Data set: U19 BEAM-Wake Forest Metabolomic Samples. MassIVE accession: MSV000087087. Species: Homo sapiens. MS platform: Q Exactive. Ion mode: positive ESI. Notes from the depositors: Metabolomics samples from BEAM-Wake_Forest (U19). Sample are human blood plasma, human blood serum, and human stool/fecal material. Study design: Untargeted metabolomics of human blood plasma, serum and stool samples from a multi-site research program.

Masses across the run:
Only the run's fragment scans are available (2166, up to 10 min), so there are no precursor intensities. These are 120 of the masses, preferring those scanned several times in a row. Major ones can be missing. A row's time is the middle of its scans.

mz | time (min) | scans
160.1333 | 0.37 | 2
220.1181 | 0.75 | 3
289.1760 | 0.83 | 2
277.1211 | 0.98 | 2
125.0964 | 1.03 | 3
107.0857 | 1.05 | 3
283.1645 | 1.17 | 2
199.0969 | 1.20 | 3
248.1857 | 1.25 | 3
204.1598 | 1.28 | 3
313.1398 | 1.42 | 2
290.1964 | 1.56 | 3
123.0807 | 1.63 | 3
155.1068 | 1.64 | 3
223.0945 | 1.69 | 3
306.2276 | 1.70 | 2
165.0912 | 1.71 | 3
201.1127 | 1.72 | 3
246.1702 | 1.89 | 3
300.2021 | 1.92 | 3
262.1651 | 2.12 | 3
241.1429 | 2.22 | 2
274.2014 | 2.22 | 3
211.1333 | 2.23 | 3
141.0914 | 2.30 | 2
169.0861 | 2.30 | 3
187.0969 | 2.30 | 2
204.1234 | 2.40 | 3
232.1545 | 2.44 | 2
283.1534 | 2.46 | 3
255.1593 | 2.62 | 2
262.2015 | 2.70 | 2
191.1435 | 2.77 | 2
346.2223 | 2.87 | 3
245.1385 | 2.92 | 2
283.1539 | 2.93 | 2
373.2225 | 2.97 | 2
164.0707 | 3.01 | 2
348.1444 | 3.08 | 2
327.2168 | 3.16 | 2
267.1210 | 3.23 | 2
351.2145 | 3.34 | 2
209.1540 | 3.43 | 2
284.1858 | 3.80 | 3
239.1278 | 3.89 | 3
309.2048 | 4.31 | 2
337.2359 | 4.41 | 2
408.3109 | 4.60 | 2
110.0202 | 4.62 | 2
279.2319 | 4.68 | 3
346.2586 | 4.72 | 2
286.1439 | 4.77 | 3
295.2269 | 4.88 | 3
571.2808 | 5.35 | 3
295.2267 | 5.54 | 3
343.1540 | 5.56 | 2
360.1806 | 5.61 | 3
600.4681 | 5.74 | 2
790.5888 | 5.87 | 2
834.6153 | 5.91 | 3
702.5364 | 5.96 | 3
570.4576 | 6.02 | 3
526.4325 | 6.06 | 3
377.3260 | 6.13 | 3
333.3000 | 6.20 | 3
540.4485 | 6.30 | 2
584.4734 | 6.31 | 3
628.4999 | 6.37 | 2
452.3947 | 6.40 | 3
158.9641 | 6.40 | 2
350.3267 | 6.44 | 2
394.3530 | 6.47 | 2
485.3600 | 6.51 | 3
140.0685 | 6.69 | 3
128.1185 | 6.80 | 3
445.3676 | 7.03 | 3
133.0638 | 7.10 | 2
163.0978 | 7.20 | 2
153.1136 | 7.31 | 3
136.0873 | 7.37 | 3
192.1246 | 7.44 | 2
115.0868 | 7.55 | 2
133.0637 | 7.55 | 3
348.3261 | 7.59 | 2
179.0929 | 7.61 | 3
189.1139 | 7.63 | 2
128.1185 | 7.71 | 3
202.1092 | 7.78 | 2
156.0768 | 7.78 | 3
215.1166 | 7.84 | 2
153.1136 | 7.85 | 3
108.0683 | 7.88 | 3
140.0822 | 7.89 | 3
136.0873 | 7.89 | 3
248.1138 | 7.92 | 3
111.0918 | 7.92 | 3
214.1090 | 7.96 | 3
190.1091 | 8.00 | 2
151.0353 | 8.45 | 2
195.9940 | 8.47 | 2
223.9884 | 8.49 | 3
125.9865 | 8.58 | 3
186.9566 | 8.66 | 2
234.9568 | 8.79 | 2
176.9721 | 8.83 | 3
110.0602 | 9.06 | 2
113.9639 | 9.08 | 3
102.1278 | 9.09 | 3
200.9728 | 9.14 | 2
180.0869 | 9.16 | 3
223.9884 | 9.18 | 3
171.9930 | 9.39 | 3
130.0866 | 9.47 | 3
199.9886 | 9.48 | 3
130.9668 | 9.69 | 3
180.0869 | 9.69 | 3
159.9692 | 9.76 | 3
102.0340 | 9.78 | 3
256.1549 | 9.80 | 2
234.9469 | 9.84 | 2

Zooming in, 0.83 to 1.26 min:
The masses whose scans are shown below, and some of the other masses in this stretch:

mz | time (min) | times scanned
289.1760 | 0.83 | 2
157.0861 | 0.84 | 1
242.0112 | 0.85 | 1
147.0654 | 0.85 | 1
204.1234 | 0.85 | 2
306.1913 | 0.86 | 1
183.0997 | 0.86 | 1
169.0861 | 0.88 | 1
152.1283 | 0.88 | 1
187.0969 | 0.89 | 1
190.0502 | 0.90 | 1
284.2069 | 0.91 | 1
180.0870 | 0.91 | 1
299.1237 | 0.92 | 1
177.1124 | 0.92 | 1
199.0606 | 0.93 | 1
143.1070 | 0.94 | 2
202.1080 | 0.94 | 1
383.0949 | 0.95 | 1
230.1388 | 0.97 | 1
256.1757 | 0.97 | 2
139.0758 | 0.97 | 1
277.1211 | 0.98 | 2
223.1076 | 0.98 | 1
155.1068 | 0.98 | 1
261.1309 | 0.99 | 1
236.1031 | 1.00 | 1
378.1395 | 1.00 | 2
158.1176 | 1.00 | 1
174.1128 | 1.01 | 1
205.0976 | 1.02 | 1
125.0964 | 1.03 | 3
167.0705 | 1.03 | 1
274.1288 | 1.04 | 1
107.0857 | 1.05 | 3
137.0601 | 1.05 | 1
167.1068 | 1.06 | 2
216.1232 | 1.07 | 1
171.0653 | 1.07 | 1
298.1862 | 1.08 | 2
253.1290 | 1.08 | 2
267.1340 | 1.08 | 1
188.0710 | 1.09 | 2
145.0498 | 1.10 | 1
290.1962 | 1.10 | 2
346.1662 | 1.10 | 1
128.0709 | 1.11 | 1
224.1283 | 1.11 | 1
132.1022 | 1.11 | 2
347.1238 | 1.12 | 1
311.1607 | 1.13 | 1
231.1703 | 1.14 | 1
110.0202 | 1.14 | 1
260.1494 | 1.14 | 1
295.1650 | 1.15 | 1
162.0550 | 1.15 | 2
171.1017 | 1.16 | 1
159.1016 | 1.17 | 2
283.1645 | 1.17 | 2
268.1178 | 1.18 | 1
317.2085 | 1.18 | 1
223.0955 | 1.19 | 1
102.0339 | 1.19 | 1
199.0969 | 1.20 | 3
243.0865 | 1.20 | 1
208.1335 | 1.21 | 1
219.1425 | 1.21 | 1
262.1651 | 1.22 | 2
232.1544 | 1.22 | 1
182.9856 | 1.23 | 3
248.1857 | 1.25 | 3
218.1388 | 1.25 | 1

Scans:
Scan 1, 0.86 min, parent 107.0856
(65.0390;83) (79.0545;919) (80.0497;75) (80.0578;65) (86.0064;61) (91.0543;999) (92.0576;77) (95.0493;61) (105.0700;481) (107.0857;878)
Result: The ion is C8H11+. Estimated probability 1.00.
Chance of each structure for C8H12O [M+H-H2O]+: 2,5-dimethylcyclohexa-2,4-dien-1-ol, CC1=CC=C(C)C(O)C1 0.07 | 1,5-dimethylcyclohexa-2,4-dien-1-ol, CC1=CC=CC(C)(O)C1 0.06 | 1,4-dimethylcyclohexa-2,4-dien-1-ol, CC1=CCC(C)(O)C=C1 0.05 | none of these 0.82
Peak formulas, by exact mass: 107.0857 = C8H11+ (precursor) | 91.0543 = C7H7+ | 79.0545 = C6H7+ | 65.0390 = C5H5+

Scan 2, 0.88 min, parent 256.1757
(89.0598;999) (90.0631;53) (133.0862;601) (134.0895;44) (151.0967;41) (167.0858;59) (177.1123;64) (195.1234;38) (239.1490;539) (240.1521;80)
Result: pentaethylene glycol, OCCOCCOCCOCCOCCO; C10H22O6, [M+NH4]+. No standard was run. Estimated probability 0.91. Likely class: Organooxygen compounds.
Chance of each structure for C10H22O6 [M+NH4]+: pentaethylene glycol, OCCOCCOCCOCCOCCO 0.91 | none of these 0.09
Peak formulas, by exact mass: 239.1490 = C10H23O6+ | 177.1123 = C8H17O4+ from *CCOCCOCCOCCO | 151.0967 = C6H15O4+ from *OCCOCCOCCO | 133.0862 = C6H13O3+ from *CCOCCOCCO | 89.0598 = C4H9O2+ from *CCOCCO

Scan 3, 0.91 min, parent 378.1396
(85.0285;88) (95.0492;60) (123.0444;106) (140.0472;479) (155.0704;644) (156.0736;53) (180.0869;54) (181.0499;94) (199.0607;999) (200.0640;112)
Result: Glucosyringic acid, COc1cc(C(=O)O)cc(OC)c1OC1OC(CO)C(O)C(O)C1O or a close isomer (C15H20O10, [M+NH4]+). Estimated probability 0.94. Likely class: Tannins.
Chance of each structure for C15H20O10 [M+NH4]+: Glucosyringic acid, COc1cc(C(=O)O)cc(OC)c1OC1OC(CO)C(O)C(O)C1O 0.40 | Benzoic acid + 1O, 2MeO, O-Hex, COc1cc(C(=O)OC2OC(CO)C(O)C(O)C2O)cc(OC)c1O 0.12 | none of these 0.48
Peak formulas, by exact mass: 199.0607 = C9H11O5+ | 181.0499 = C9H9O4+ | 180.0869 = C6H14NO5+ | 155.0704 = C8H11O3+ | 140.0472 = C7H8O3+• | 123.0444 = C7H7O2+ | 95.0492 = C6H7O+ | 85.0285 = C4H5O2+

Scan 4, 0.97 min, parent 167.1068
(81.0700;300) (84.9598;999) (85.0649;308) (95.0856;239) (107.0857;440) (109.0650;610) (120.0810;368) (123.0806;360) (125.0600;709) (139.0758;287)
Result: Precursor loses C2H4 to 139.0758, C3H6 to 125.0600, C2H4O2 to 107.0857. Small ions: 139.0758 C8H11O2+, 125.0600 C7H9O2+, 123.0806 C8H11O+, 120.0810 C8H10N+, 109.0650 C7H9O+, 107.0857 C8H11+, 95.0856 C7H11+, 85.0649 C5H9O+, 81.0700 C6H9+. Possible markers: 120.0810 (phenylalanine immonium).

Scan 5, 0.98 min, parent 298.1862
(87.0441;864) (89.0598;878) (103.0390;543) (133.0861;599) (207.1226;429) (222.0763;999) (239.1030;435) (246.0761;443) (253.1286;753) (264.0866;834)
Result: The ion is C12H28NO7+. A better scan would help confirm this. Estimated probability 0.98.
Peak formulas, by exact mass: 253.1286 = C10H21O7+ | 207.1226 = C9H19O5+ | 133.0861 = C6H13O3+ | 103.0390 = C4H7O3+ | 89.0598 = C4H9O2+ | 87.0441 = C4H7O2+

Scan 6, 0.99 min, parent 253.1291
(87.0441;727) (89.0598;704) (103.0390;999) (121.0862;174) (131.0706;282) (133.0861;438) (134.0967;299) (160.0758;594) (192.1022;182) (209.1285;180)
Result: Precursor loses C5H8O4 to 121.0862. Small ions: 133.0861 C6H13O3+, 131.0706 C6H11O3+, 121.0862 C5H13O3+, 103.0390 C4H7O3+, 89.0598 C4H9O2+, 87.0441 C4H7O2+. Possible markers: 133.0861 (polyethylene glycol unit), 89.0598 (polyethylene glycol unit). Ranked ion formulas (unconfirmed): C11H17N4O3+, score 0.31.

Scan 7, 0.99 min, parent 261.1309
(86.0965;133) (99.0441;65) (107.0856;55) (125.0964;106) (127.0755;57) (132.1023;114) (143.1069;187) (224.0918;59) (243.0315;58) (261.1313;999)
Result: Comes out with scan 2, and the two masses fit one molecule, C10H22O6, as [M+NH4]+ there and [M+Na]+ here. Going by this scan only: Small ions: 132.1023 C6H14NO2+, 125.0964 C8H13O+, 107.0856 C8H11+, 86.0965 C5H12N+. Possible markers: 86.0965 (leucine or isoleucine immonium).

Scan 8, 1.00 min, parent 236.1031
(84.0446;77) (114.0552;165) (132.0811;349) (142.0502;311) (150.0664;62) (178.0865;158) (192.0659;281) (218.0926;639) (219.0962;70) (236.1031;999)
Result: The ion is C11H14N3O3+. Estimated probability 0.93.
Peak formulas, by exact mass: 236.1031 = C11H14N3O3+ (precursor) | 218.0926 = C11H12N3O2+ | 192.0659 = C10H10NO3+ | 178.0865 = C10H12NO2+ | 150.0664 = C7H8N3O+ | 142.0502 = C6H8NO3+ | 132.0811 = C9H10N+ | 114.0552 = C5H8NO2+ | 84.0446 = C4H6NO+

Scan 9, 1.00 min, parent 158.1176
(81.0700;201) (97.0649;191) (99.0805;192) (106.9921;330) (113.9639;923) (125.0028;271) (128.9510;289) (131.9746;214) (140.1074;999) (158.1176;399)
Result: The ion is C8H16NO2+. Some main peaks are unassigned, so the spectrum may be mixed.

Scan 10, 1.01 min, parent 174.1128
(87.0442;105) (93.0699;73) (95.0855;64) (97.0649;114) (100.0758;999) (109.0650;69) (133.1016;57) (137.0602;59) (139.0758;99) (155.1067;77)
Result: The ion is C8H16NO3+. Estimated probability 0.99.
Peak formulas, by exact mass: 139.0758 = C8H11O2+ | 109.0650 = C7H9O+ | 100.0758 = C5H10NO+ | 97.0649 = C6H9O+ | 95.0855 = C7H11+ | 93.0699 = C7H9+ | 87.0442 = C4H7O2+

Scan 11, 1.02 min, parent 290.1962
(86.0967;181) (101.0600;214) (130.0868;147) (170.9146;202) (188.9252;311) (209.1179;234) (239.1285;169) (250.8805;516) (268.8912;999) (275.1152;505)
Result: Ion formula probably C14H28NO5+. A better scan would help confirm this.

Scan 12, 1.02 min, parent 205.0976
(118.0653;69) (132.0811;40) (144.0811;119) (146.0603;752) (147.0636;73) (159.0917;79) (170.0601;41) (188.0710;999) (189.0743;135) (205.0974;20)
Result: Tryptophan, C11H12N2O2, [M+H]+, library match (level 2). SMILES NC(Cc1c[nH]c2ccccc12)C(=O)O Alternative with the same formula: O=C(O)CNCc1c[nH]c2ccccc12. (Indoles and derivatives).
Peak formulas, by exact mass: 205.0974 = C11H13N2O2+ (precursor) | 188.0710 = C11H10NO2+ | 170.0601 = C11H8NO+ | 159.0917 = C10H11N2+ | 146.0603 = C9H8NO+ | 144.0811 = C10H10N+ | 132.0811 = C9H10N+ | 118.0653 = C8H8N+

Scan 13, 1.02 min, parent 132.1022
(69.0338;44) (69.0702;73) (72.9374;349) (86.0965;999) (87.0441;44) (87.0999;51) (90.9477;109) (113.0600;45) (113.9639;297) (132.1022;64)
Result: Ion C6H14NO2+, likely [M+H]+ of C6H13NO2; structure open. Estimated probability 0.97. Likely class: Carboxylic acids and derivatives.
Chance of each structure for C6H13NO2 [M+H]+: Leucine, CC(C)CC(N)C(=O)O 0.22 | Isoleucine, CCC(C)C(N)C(=O)O 0.12 | Norleucine, CCCCC(N)C(=O)O 0.05 | none of these 0.61
Peak formulas, by exact mass: 132.1022 = C6H14NO2+ (precursor) | 87.0441 = C4H7O2+ | 86.0965 = C5H12N+ | 69.0702 = C5H9+ | 69.0338 = C4H5O+

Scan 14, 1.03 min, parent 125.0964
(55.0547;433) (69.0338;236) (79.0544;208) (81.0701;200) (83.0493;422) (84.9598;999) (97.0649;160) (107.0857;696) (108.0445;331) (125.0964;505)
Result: Ion C8H13O+, likely [M+H]+ of C8H12O; structure open. Estimated probability 0.75.
Chance of each structure for C8H12O [M+H]+: 3,5-Dimethyl-2-cyclohexen-1-one, CC1=CC(=O)CC(C)C1 0.04 | 3,4-dimethylcyclohex-2-en-1-one, CC1=CC(=O)CCC1C 0.04 | 2,5-dimethylcyclohex-2-en-1-one, CC1=CCC(C)CC1=O 0.04 | none of these 0.88
Peak formulas, by exact mass: 125.0964 = C8H13O+ (precursor) | 107.0857 = C8H11+ | 97.0649 = C6H9O+ | 83.0493 = C5H7O+ | 81.0701 = C6H9+ | 79.0544 = C6H7+ | 69.0338 = C4H5O+ | 55.0547 = C4H7+

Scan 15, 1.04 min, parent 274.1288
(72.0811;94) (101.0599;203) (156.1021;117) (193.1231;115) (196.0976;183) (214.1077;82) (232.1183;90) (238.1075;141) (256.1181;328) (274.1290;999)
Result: The ion is C12H20NO6+. Estimated probability 0.99.
Peak formulas, by exact mass: 274.1290 = C12H20NO6+ (precursor) | 256.1181 = C12H18NO5+ | 238.1075 = C12H16NO4+ | 232.1183 = C10H18NO5+ | 214.1077 = C10H16NO4+ | 196.0976 = C10H14NO3+ | 156.1021 = C8H14NO2+ | 101.0599 = C5H9O2+ | 72.0811 = C4H10N+

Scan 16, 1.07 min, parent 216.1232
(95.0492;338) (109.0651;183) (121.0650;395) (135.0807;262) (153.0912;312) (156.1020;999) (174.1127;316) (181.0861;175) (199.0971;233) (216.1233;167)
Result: The ion is C10H18NO4+. Estimated probability 1.00.
Peak formulas, by exact mass: 216.1233 = C10H18NO4+ (precursor) | 199.0971 = C10H15O4+ | 181.0861 = C10H13O3+ | 174.1127 = C8H16NO3+ | 156.1020 = C8H14NO2+ | 153.0912 = C9H13O2+ | 135.0807 = C9H11O+ | 121.0650 = C8H9O+ | 109.0651 = C7H9O+ | 95.0492 = C6H7O+

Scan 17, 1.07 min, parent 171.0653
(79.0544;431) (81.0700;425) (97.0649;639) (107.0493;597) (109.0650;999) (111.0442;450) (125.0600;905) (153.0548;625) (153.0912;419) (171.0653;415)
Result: Ion C8H11O4+, likely [M+H]+ of C8H10O4; structure open. Estimated probability 0.91.
Peak formulas, by exact mass: 171.0653 = C8H11O4+ (precursor) | 153.0548 = C8H9O3+ | 125.0600 = C7H9O2+ | 111.0442 = C6H7O2+ | 109.0650 = C7H9O+ | 107.0493 = C7H7O+ | 97.0649 = C6H9O+ | 81.0700 = C6H9+ | 79.0544 = C6H7+

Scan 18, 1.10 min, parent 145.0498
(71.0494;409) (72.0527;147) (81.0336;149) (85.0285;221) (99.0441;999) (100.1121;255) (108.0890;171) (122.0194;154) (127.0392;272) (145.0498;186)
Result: The ion is C6H9O4+. Estimated probability 1.00.
Peak formulas, by exact mass: 145.0498 = C6H9O4+ (precursor) | 127.0392 = C6H7O3+ | 99.0441 = C5H7O2+ | 85.0285 = C4H5O2+ | 81.0336 = C5H5O+ | 71.0494 = C4H7O+

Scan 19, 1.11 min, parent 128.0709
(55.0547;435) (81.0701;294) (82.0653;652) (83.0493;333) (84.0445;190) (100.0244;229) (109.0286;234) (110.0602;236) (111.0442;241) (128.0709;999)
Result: The ion is C6H10NO2+. Estimated probability 0.96.
Peak formulas, by exact mass: 128.0709 = C6H10NO2+ (precursor) | 111.0442 = C6H7O2+ | 110.0602 = C6H8NO+ | 84.0445 = C4H6NO+ | 83.0493 = C5H7O+ | 82.0653 = C5H8N+ | 55.0547 = C4H7+

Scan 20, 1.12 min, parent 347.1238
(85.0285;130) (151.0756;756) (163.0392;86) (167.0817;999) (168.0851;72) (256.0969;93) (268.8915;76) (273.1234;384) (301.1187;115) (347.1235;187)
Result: Ion C17H19N2O6+, likely [M+H]+ of C17H18N2O6; structure open. Estimated probability 0.89.
Peak formulas, by exact mass: 347.1235 = C17H19N2O6+ (precursor) | 301.1187 = C16H17N2O4+ | 273.1234 = C15H17N2O3+ | 256.0969 = C15H14NO3+ | 167.0817 = C8H11N2O2+ | 163.0392 = C9H7O3+ | 151.0756 = C9H11O2+ | 85.0285 = C4H5O2+

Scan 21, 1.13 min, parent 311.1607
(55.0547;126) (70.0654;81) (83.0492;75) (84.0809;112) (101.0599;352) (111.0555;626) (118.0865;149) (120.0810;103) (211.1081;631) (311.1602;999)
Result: Ion formula probably C15H23N2O5+. Another ion of the same compound would help confirm this. Estimated probability 0.61.
Peak formulas, by exact mass: 311.1602 = C15H23N2O5+ (precursor) | 211.1081 = C10H15N2O3+ | 120.0810 = C8H10N+ | 118.0865 = C5H12NO2+ | 111.0555 = C5H7N2O+ | 101.0599 = C5H9O2+ | 84.0809 = C5H10N+ | 83.0492 = C5H7O+ | 70.0654 = C4H8N+ | 55.0547 = C4H7+

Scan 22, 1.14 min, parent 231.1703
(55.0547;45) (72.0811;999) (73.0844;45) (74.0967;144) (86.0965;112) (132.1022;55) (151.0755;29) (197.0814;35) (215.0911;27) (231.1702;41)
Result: Ion C11H23N2O3+, likely [M+H]+ of C11H22N2O3; structure open. Estimated probability 0.90. Likely class: Carboxylic acids and derivatives.
Peak formulas, by exact mass: 231.1702 = C11H23N2O3+ (precursor) | 132.1022 = C6H14NO2+ | 86.0965 = C5H12N+ | 74.0967 = C4H12N+ | 72.0811 = C4H10N+ | 55.0547 = C4H7+

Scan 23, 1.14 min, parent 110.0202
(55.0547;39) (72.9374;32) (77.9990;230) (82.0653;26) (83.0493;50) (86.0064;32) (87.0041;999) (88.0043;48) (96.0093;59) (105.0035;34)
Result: Reads as inorganic or metal-containing ion. A better scan would help confirm this. Estimated probability 0.89.

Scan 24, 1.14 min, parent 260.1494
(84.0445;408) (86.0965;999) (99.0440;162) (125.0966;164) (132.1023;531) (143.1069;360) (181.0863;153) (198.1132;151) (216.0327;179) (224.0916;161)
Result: Ion C12H22NO5+, likely [M+H]+ of C12H21NO5; structure open. Estimated probability 0.95. Likely class: Carboxylic acids and derivatives.
Peak formulas, by exact mass: 198.1132 = C10H16NO3+ | 181.0863 = C10H13O3+ | 143.1069 = C8H15O2+ | 132.1023 = C6H14NO2+ | 125.0966 = C8H13O+ | 99.0440 = C5H7O2+ | 86.0965 = C5H12N+ | 84.0445 = C4H6NO+

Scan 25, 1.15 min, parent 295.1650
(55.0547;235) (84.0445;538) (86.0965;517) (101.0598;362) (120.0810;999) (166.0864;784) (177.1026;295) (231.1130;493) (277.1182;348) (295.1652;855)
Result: Ion C15H23N2O4+, likely [M+H]+ of C15H22N2O4; structure open. Estimated probability 0.91. Likely class: Carboxylic acids and derivatives. A better scan would help confirm this.
Chance of each structure for C15H22N2O4 [M+H]+: Ile-Tyr, CCC(C)C(N)C(=O)NC(Cc1ccc(O)cc1)C(=O)O 0.06 | H-Leu-Tyr-OH, CC(C)CC(N)C(=O)NC(Cc1ccc(O)cc1)C(=O)O 0.04 | none of these 0.90
Peak formulas, by exact mass: 295.1652 = C15H23N2O4+ (precursor) | 231.1130 = C13H15N2O2+ | 177.1026 = C10H13N2O+ | 166.0864 = C9H12NO2+ | 120.0810 = C8H10N+ | 101.0598 = C5H9O2+ | 86.0965 = C5H12N+ | 84.0445 = C4H6NO+ | 55.0547 = C4H7+

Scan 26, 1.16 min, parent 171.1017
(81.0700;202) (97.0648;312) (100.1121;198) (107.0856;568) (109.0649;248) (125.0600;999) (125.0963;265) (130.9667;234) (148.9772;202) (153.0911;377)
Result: The ion is C9H15O3+. Estimated probability 1.00.
Peak formulas, by exact mass: 153.0911 = C9H13O2+ | 125.0963 = C8H13O+ | 125.0600 = C7H9O2+ | 109.0649 = C7H9O+ | 107.0856 = C8H11+ | 97.0648 = C6H9O+ | 81.0700 = C6H9+

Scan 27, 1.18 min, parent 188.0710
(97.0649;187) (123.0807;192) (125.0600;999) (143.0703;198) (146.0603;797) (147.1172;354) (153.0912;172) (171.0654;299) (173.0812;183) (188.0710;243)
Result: Elutes with scan 12, and the two masses fit one molecule, C11H12N2O2, as [M+H]+ there and [M+H-NH3]+ here. That would make the ion C11H10NO2+.

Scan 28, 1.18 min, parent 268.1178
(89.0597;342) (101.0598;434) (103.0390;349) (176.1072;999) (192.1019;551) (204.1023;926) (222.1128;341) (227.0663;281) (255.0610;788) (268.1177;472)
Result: The ion is C13H18NO5+. Estimated probability 0.94.
Peak formulas, by exact mass: 268.1177 = C13H18NO5+ (precursor) | 222.1128 = C12H16NO3+ | 204.1023 = C12H14NO2+ | 192.1019 = C11H14NO2+ | 176.1072 = C11H14NO+ | 103.0390 = C4H7O3+ | 101.0598 = C5H9O2+ | 89.0597 = C4H9O2+

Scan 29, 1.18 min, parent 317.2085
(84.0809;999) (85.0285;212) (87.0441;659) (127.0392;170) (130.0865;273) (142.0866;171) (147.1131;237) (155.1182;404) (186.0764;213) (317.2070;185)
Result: Ion C15H29N2O5+, likely [M+H]+ of C15H28N2O5; structure open. Estimated probability 0.91. Likely class: Carboxylic acids and derivatives.
Chance of each structure for C15H28N2O5 [M+H]+: 9-[[(1S)-5-amino-1-carboxypentyl]amino]-9-oxononanoic acid, NCCCCC(NC(=O)CCCCCCCC(=O)O)C(=O)O (in silico) 0.13 | 9-[[(5S)-5-amino-5-carboxypentyl]amino]-9-oxononanoic acid, NC(CCCCNC(=O)CCCCCCCC(=O)O)C(=O)O 0.10 | none of these 0.77
Peak formulas, by exact mass: 317.2070 = C15H29N2O5+ (precursor) | 186.0764 = C8H12NO4+ | 155.1182 = C8H15N2O+ | 147.1131 = C6H15N2O2+ | 142.0866 = C7H12NO2+ | 130.0865 = C6H12NO2+ | 127.0392 = C6H7O3+ | 87.0441 = C4H7O2+ | 85.0285 = C4H5O2+ | 84.0809 = C5H10N+

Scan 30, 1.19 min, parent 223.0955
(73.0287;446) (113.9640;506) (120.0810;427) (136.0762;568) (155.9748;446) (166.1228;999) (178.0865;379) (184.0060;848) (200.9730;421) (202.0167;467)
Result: Small ions: 120.0810 C8H10N+, 73.0287 C3H5O2+. Possible markers: 120.0810 (phenylalanine immonium).

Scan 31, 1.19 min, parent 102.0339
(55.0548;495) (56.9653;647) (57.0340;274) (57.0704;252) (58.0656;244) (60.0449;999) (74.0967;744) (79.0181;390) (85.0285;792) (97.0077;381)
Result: Unassigned.

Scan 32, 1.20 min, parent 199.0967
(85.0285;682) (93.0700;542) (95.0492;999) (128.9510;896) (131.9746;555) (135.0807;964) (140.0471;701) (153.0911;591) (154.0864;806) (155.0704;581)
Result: The ion is C10H15O4+. Estimated probability 0.93.
Peak formulas, by exact mass: 155.0704 = C8H11O3+ | 153.0911 = C9H13O2+ | 140.0471 = C7H8O3+• | 135.0807 = C9H11O+ | 95.0492 = C6H7O+ | 93.0700 = C7H9+ | 85.0285 = C4H5O2+

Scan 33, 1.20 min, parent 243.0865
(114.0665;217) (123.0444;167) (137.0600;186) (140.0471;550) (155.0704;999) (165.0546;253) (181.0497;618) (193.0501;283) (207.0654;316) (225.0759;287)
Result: C11H15O6+ fits the precursor's mass; [M+H]+ of C11H14O6. Structure not assigned.
Peak formulas, by exact mass: 225.0759 = C11H13O5+ | 207.0654 = C11H11O4+ | 193.0501 = C10H9O4+ | 181.0497 = C9H9O4+ | 165.0546 = C9H9O3+ | 155.0704 = C8H11O3+ | 140.0471 = C7H8O3+• | 137.0600 = C8H9O2+ | 123.0444 = C7H7O2+

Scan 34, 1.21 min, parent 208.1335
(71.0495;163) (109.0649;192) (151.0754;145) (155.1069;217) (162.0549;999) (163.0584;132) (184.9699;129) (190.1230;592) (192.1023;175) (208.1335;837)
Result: The ion is C12H18NO2+. Estimated probability 0.91.
Peak formulas, by exact mass: 208.1335 = C12H18NO2+ (precursor) | 192.1023 = C11H14NO2+ | 190.1230 = C12H16NO+ | 155.1069 = C9H15O2+ | 151.0754 = C9H11O2+ | 109.0649 = C7H9O+ | 71.0495 = C4H7O+

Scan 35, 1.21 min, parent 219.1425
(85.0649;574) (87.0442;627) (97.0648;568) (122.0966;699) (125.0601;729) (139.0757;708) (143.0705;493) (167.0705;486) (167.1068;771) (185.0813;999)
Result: Small ions: 87.0442 C4H7O2+, 85.0649 C5H9O+.

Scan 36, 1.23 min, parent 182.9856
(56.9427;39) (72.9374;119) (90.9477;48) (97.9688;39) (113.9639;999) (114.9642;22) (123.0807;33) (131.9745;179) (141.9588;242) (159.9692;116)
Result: Reads as inorganic or metal-containing ion. Estimated probability 0.80.

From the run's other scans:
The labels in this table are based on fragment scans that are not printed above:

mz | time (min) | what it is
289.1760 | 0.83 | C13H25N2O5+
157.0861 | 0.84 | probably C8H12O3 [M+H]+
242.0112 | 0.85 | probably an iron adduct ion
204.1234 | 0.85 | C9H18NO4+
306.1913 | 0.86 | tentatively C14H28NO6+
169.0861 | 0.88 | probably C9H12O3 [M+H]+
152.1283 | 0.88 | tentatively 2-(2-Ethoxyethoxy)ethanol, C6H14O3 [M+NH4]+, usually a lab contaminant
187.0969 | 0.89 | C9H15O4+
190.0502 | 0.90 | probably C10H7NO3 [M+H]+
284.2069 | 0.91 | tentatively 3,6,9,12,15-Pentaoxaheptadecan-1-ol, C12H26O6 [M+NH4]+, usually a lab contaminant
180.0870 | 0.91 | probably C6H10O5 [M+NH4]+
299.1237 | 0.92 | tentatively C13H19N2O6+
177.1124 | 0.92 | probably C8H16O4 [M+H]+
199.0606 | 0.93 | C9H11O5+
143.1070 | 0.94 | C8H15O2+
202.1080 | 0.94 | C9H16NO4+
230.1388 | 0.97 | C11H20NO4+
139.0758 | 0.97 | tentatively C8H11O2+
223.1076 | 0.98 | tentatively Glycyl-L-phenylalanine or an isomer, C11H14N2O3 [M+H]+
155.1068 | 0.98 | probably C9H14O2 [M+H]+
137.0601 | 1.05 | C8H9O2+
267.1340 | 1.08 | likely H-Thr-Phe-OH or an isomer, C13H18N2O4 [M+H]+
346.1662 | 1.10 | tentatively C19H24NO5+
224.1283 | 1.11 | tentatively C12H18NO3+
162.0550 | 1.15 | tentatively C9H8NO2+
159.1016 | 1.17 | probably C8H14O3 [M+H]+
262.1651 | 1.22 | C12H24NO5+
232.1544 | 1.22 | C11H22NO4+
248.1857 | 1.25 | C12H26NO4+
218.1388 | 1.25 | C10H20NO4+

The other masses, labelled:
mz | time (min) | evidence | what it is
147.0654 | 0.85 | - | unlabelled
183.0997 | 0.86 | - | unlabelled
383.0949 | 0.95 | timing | probably [M+Na]+ of the molecule that gives 378.1395 (Glucosyringic acid or an isomer)
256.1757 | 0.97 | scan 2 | pentaethylene glycol, C10H22O6 [M+NH4]+, usually a lab contaminant
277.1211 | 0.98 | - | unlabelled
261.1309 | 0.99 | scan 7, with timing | probably [M+Na]+ of the molecule that gives 256.1757 (pentaethylene glycol), usually a lab contaminant
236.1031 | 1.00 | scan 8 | C11H14N3O3+
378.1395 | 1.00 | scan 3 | Glucosyringic acid or an isomer, C15H20O10 [M+NH4]+
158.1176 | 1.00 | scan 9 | probably C8H16NO2+ (the spectrum may be mixed)
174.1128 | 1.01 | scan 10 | C8H16NO3+
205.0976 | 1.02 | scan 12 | putatively Tryptophan or an isomer, C11H12N2O2 [M+H]+
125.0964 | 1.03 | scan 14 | probably C8H12O [M+H]+
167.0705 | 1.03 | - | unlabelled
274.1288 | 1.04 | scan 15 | C12H20NO6+
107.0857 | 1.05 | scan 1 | C8H11+
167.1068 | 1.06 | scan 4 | unlabelled
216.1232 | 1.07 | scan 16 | C10H18NO4+
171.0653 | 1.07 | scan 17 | probably C8H10O4 [M+H]+
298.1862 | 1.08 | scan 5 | probably C12H28NO7+
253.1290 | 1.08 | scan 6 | unlabelled
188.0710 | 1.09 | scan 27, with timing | probably [M+H-NH3]+ of the molecule that gives 205.0976 (putatively Tryptophan or an isomer)
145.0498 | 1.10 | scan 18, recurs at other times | C6H9O4+ (perhaps background, or a peak's tail)
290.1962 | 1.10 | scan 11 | tentatively C14H28NO5+
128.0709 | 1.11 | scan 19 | C6H10NO2+
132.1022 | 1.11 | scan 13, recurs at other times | probably C6H13NO2 [M+H]+ (perhaps background, or a peak's tail)
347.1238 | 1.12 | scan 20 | probably C17H18N2O6 [M+H]+
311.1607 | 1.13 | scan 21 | tentatively C15H23N2O5+
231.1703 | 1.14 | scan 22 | probably C11H22N2O3 [M+H]+
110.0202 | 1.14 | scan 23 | probably an inorganic or metal-containing ion
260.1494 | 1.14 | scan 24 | probably C12H21NO5 [M+H]+
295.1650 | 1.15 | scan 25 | probably C15H22N2O4 [M+H]+
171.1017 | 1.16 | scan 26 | C9H15O3+
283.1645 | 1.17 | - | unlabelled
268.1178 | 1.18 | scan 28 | C13H18NO5+
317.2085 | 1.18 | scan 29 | probably C15H28N2O5 [M+H]+
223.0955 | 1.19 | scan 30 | unlabelled
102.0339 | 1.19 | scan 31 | unlabelled
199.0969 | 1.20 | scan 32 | C10H15O4+
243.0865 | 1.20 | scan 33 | probably C11H14O6 [M+H]+
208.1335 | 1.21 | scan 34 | C12H18NO2+
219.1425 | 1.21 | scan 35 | unlabelled
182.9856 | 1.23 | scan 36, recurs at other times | probably an inorganic or metal-containing ion (perhaps background, or a peak's tail)

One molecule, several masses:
- At 0.97 min, 2 masses probably come from one molecule, pentaethylene glycol (C10H22O6), usually a lab contaminant: 256.1757 [M+NH4]+ and 261.1309 [M+Na]+.
- At 1.00 min, 2 masses probably come from one molecule, Glucosyringic acid or an isomer (C15H20O10): 378.1395 [M+NH4]+ and 383.0949 [M+Na]+.
- At 1.02 min, 2 masses probably come from one molecule, putatively Tryptophan or an isomer (C11H12N2O2): 205.0976 [M+H]+ and 188.0710 [M+H-NH3]+.